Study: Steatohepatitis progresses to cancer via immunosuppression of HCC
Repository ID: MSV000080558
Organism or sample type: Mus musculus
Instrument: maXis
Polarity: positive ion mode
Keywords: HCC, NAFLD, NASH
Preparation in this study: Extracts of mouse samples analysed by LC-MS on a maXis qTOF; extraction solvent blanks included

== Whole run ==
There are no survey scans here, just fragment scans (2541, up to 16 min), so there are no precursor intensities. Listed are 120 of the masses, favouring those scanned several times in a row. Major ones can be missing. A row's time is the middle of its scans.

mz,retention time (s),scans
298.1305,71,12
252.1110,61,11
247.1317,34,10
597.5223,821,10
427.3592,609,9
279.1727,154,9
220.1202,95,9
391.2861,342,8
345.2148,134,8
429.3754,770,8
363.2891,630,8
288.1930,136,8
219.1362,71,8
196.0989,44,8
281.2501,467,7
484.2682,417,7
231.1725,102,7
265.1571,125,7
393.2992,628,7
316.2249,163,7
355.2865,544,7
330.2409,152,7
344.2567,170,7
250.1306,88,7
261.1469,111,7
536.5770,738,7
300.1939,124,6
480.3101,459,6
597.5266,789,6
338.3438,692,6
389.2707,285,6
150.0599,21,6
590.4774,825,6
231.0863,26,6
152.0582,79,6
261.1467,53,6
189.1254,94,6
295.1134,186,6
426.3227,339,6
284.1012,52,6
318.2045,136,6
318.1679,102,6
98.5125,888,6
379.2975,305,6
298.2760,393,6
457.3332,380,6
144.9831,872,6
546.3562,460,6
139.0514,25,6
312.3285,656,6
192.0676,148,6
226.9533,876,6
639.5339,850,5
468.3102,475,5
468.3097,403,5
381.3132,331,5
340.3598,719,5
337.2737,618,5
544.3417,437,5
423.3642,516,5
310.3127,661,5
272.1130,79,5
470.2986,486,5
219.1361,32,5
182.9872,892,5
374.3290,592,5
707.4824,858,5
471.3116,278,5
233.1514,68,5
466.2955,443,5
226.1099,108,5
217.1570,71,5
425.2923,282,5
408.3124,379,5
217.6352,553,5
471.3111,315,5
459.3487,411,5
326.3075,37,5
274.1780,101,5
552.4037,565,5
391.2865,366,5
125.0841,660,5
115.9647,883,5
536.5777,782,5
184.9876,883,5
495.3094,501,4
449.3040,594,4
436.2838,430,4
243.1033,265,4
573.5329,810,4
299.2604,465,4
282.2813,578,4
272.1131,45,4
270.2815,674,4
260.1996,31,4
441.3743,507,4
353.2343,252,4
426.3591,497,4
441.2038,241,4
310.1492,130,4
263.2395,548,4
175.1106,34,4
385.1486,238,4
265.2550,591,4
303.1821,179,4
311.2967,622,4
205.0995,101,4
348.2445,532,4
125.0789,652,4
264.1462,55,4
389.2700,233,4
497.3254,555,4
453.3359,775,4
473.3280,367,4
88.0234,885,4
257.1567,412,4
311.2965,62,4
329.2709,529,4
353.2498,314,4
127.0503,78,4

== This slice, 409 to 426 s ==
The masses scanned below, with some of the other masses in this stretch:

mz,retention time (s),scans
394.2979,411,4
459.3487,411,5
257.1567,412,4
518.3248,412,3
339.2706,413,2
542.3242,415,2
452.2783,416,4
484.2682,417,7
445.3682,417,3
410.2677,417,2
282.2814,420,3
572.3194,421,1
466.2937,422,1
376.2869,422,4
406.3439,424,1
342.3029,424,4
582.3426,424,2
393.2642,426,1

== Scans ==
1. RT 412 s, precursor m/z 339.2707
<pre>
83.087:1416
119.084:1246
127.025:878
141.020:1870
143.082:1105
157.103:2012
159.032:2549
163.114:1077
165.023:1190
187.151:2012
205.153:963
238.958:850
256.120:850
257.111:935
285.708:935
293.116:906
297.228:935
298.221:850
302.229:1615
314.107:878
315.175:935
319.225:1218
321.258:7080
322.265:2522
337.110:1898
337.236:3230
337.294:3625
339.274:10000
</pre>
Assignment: Ion formula probably C24H35O+. This scan alone may not settle the call.

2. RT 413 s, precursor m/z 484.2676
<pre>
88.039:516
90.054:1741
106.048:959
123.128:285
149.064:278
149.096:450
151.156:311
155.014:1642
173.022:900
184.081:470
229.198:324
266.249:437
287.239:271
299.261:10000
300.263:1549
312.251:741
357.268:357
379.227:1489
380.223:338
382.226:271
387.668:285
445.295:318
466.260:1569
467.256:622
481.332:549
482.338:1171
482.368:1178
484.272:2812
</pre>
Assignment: Tentatively the lipid LPS 15:0 (C21H42NO9P, [M+H]+).
Peak formulas, by exact mass:
  88.039: C3H6NO2+
  90.054: C3H8NO2+
  149.096: C10H13O+
  184.081: C5H14NO6+
  266.249: C17H32NO+
  299.261: C18H35O3+
  379.227: C18H36O6P+
  466.260: C21H41NO8P+
  484.272: C21H43NO9P+ precursor

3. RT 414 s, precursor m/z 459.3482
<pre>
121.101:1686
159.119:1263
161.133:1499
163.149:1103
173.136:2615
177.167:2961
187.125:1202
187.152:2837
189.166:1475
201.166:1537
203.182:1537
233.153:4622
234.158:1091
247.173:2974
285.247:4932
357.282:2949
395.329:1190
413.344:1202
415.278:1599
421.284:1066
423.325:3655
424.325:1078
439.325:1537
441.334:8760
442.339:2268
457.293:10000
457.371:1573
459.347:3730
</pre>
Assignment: Likely formula C29H46O4 ([M+H]+, ion C29H47O4+).
Peak formulas, by exact mass:
  121.101: C9H13+
  159.119: C12H15+
  161.133: C12H17+
  163.149: C12H19+
  177.167: C13H21+
  189.166: C14H21+
  201.166: C15H21+
  203.182: C15H23+
  233.153: C15H21O2+
  247.173: C16H23O2+
  285.247: C17H33O3+
  357.282: C24H37O2+
  395.329: C28H43O+
  413.344: C28H45O2+
  423.325: C29H43O2+
  441.334: C29H45O3+
  459.347: C29H47O4+ precursor

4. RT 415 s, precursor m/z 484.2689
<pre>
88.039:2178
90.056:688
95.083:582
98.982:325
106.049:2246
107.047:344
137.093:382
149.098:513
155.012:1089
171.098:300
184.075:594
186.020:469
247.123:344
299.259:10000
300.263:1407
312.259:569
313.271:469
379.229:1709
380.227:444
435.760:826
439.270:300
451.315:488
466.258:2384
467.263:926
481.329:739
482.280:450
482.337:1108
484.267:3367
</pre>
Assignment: Tentatively the lipid LPS 15:0 (C21H42NO9P, [M+H]+).
Peak formulas, by exact mass:
  88.039: C3H6NO2+
  90.056: C3H8NO2+
  106.049: C3H8NO3+
  149.098: C10H13O+
  299.259: C18H35O3+
  379.229: C18H36O6P+
  466.258: C21H41NO8P+
  484.267: C21H43NO9P+ precursor

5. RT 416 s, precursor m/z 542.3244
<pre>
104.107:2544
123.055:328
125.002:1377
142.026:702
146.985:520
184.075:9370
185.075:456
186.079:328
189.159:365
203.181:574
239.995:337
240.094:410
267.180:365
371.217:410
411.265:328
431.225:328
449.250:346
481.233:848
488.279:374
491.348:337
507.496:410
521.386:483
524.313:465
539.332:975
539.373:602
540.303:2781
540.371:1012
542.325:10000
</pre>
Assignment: Likely formula C28H48NO7P ([M+H]+, ion C28H49NO7P+). Likely class: Glycerophospholipids.
Peak formulas, by exact mass:
  104.107: C5H14NO+
  125.002: C2H6O4P+
  142.026: C2H9NO4P+
  146.985: C4H4O4P+
  203.181: C15H23+
  371.217: C16H36O7P+
  524.313: C28H47NO6P+
  542.325: C28H49NO7P+ precursor

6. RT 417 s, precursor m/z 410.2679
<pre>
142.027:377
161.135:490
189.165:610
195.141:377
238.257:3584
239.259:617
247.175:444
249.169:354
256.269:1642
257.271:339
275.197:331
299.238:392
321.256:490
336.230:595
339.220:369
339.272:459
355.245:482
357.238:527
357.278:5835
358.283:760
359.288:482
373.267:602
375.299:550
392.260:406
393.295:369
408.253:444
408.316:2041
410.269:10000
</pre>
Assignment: The ion is C19H41NO6P+. This scan alone may not settle the call.

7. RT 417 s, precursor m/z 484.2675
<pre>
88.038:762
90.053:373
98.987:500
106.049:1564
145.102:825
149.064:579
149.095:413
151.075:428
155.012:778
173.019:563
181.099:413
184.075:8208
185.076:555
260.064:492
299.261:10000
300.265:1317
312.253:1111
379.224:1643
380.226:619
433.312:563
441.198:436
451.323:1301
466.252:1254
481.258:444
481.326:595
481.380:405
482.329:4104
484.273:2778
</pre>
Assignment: Tentatively the lipid LPS 15:0 (C21H42NO9P, [M+H]+).
Peak formulas, by exact mass:
  88.038: C3H6NO2+
  106.049: C3H8NO3+
  145.102: C11H13+
  151.075: C9H11O2+
  181.099: C7H18O3P+
  299.261: C18H35O3+
  312.253: C18H34NO3+
  379.224: C18H36O6P+
  484.273: C21H43NO9P+ precursor

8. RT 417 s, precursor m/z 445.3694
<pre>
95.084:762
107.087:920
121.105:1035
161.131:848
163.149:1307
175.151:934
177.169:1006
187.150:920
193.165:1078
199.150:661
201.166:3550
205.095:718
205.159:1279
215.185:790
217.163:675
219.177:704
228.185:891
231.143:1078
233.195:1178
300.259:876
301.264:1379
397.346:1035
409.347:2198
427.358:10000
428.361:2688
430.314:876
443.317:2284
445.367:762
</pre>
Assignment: Ion formula probably C29H49O3+.
Peak formulas, by exact mass:
  95.084: C7H11+
  107.087: C8H11+
  161.131: C12H17+
  163.149: C12H19+
  187.150: C14H19+
  199.150: C15H19+
  201.166: C15H21+
  205.159: C14H21O+
  219.177: C15H23O+
  397.346: C28H45O+
  409.347: C29H45O+
  427.358: C29H47O2+
  445.367: C29H49O3+ precursor

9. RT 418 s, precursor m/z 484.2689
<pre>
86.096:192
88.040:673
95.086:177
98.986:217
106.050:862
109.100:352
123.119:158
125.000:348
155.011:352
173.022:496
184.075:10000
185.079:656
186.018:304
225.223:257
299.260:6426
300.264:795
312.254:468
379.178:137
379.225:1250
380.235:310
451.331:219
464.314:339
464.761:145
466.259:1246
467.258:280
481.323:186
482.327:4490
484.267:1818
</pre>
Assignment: Tentatively the lipid LPS 15:0 (C21H42NO9P, [M+H]+).
Peak formulas, by exact mass:
  88.040: C3H6NO2+
  106.050: C3H8NO3+
  299.260: C18H35O3+
  312.254: C18H34NO3+
  379.225: C18H36O6P+
  466.259: C21H41NO8P+
  484.267: C21H43NO9P+ precursor

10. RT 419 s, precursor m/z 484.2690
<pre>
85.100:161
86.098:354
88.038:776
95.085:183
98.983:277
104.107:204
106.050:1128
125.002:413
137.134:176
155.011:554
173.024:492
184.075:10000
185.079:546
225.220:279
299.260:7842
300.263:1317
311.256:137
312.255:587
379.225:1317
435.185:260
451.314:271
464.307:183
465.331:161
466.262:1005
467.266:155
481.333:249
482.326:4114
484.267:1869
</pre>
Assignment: Tentatively the lipid LPS 15:0 (C21H42NO9P, [M+H]+).
Peak formulas, by exact mass:
  88.038: C3H6NO2+
  106.050: C3H8NO3+
  125.002: C2H6O4P+
  155.011: C3H8O5P+
  299.260: C18H35O3+
  312.255: C18H34NO3+
  379.225: C18H36O6P+
  466.262: C21H41NO8P+
  484.267: C21H43NO9P+ precursor

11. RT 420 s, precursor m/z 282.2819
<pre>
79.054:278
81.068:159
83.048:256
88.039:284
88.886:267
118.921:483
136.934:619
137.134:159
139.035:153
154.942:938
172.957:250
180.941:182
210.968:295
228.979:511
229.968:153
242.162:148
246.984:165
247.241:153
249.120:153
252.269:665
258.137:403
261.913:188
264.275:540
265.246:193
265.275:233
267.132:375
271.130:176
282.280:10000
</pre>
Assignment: Ion formula probably C18H36NO+. This scan alone may not settle the call.

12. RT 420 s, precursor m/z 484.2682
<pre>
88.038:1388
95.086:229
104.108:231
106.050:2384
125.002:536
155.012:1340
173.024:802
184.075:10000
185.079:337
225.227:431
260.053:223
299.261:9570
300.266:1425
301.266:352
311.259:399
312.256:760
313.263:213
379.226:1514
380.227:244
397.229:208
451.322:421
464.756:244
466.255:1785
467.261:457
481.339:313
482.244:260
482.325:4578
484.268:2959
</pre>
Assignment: Tentatively the lipid LPS 15:0 (C21H42NO9P, [M+H]+).
Peak formulas, by exact mass:
  88.038: C3H6NO2+
  106.050: C3H8NO3+
  125.002: C2H6O4P+
  299.261: C18H35O3+
  312.256: C18H34NO3+
  379.226: C18H36O6P+
  466.255: C21H41NO8P+
  484.268: C21H43NO9P+ precursor

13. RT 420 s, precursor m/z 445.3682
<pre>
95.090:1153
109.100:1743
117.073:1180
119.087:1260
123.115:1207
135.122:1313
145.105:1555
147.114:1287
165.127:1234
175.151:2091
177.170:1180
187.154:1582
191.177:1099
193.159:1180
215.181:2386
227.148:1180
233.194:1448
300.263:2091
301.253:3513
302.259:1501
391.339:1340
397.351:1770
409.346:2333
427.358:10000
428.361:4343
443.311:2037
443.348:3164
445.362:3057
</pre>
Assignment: Ion formula probably C29H49O3+.
Peak formulas, by exact mass:
  109.100: C8H13+
  119.087: C9H11+
  165.127: C11H17O+
  175.151: C13H19+
  193.159: C13H21O+
  215.181: C16H23+
  233.194: C16H25O+
  301.253: C21H33O+
  391.339: C29H43+
  397.351: C28H45O+
  409.346: C29H45O+
  427.358: C29H47O2+

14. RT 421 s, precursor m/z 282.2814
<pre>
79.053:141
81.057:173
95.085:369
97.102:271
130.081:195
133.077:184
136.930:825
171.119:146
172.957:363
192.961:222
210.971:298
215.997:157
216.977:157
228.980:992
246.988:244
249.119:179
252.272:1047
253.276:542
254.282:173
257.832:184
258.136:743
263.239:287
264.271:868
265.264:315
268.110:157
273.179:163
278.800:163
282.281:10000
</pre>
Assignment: Ion formula probably C18H36NO+.

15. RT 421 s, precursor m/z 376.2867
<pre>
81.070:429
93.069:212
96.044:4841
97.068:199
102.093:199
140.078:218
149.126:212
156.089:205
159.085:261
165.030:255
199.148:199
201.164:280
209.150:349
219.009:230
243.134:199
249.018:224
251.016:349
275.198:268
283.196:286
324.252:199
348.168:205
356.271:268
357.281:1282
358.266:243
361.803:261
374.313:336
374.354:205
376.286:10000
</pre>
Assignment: Ion formula probably C23H38NO3+.
Candidates, with the chance of each:
  Pregnenolone acetate, CC(=O)OC1CCC2(C)C(=CCC3C2CCC2(C)C(C(C)=O)CCC32)C1 as [M+NH4]+, p=0.10
  C=C1CC(CC2CCC(C3CCCCC3)CC2)N(C(=O)OC(C)(C)C)C1=O as [M+H]+, p=0.06
  Testosterone isobutyrate, CC(C)C(=O)OC1CCC2C3CCC4=CC(=O)CCC4(C)C3CCC12C as [M+NH4]+, p=0.04
  CCC(=O)OC1CCC2C3CCC4=CC(=O)CCC4(C)C3CCC12CC as [M+NH4]+, p=0.03
  CC12CCC(=O)C=C1CCC1C2CCC2(C)C(CCCC(=O)O)CCC12 as [M+NH4]+, p=0.03
  none of these, p=0.74
Peak formulas, by exact mass:
  81.070: C6H9+
  93.069: C7H9+
  96.044: C5H6NO+
  102.093: C5H12NO+
  199.148: C15H19+
  201.164: C15H21+
  324.252: C19H34NO3+
  376.286: C23H38NO3+ precursor

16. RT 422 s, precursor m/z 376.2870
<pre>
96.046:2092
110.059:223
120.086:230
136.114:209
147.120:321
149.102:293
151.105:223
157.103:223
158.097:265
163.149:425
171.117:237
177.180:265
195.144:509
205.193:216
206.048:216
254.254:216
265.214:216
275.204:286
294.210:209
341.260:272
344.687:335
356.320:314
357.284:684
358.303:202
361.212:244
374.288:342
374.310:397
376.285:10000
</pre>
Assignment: Ion formula probably C23H38NO3+.

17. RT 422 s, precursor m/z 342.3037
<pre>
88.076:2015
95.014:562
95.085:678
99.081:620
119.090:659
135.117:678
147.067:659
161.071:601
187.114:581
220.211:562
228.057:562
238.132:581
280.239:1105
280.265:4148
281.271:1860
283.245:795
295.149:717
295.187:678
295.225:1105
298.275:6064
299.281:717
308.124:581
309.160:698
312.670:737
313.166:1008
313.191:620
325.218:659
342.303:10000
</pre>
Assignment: Ion formula probably C20H40NO3+. This scan alone may not settle the call.
Peak formulas, by exact mass:
  88.076: C4H10NO+
  95.014: C5H3O2+
  95.085: C7H11+
  99.081: C6H11O+
  135.117: C10H15+
  280.265: C18H34NO+
  298.275: C18H36NO2+
  342.303: C20H40NO3+ precursor

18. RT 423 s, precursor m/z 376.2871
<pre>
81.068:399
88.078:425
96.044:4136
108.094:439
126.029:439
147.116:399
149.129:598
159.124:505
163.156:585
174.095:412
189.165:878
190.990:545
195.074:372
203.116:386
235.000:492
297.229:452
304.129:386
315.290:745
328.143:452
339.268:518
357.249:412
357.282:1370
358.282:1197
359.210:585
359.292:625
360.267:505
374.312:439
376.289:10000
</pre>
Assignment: Ion formula probably C23H38NO3+.
Peak formulas, by exact mass:
  88.078: C4H10NO+
  96.044: C5H6NO+
  147.116: C11H15+
  189.165: C14H21+
  376.289: C23H38NO3+ precursor

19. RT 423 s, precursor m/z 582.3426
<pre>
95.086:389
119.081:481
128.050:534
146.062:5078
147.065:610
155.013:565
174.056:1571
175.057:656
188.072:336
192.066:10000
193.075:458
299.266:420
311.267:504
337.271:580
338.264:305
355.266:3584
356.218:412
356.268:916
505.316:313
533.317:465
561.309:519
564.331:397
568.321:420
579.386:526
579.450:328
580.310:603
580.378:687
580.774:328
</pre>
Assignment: Likely formula C34H47NO7 ([M+H]+, ion C34H48NO7+). Likely class: Steroids and steroid derivatives. This scan alone may not settle the call.
Candidates for C34H47NO7 [M+H]+, with the chance of each:
  CC(CCC(=O)O)C1CCC2C3C(O)CC4CC(OC(=O)CC5C(=O)Nc6ccccc65)CCC4(C)C3CC(O)C12C (in silico), p=0.13
  none of these, p=0.87
Peak formulas, by exact mass:
  128.050: C9H6N+
  146.062: C9H8NO+
  174.056: C10H8NO2+
  192.066: C10H10NO3+
  355.266: C24H35O2+

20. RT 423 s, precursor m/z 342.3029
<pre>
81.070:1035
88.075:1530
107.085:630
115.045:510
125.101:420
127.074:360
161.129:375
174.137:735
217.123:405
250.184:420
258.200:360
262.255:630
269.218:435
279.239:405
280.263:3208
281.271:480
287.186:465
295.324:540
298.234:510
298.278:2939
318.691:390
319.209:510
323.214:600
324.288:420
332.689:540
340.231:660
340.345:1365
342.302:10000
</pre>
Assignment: Ion formula probably C20H40NO3+.

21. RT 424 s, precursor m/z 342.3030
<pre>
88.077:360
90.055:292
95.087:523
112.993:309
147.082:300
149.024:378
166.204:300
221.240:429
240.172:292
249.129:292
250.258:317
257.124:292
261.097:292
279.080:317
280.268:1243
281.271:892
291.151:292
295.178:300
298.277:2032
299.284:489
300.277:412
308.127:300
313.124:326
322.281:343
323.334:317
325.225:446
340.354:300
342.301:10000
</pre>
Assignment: Ion formula probably C20H40NO3+. This scan alone may not settle the call.

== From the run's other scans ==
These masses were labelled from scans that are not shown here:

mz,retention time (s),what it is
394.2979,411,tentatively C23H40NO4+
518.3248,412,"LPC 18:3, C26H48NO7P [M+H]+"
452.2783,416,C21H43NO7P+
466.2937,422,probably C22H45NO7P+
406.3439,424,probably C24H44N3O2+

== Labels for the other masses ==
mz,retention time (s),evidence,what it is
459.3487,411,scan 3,probably C29H46O4 [M+H]+
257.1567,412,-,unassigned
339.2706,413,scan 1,tentatively C24H35O+
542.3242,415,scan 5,probably C28H48NO7P [M+H]+
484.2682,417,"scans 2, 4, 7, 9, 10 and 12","tentatively LPS 15:0, C21H42NO9P [M+H]+"
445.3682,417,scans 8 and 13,tentatively C29H49O3+
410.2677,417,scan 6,probably C19H41NO6P+
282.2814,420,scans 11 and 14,tentatively C18H36NO+
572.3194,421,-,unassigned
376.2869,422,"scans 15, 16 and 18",tentatively C23H38NO3+
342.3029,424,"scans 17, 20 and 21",tentatively C20H40NO3+
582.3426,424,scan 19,probably C34H47NO7 [M+H]+
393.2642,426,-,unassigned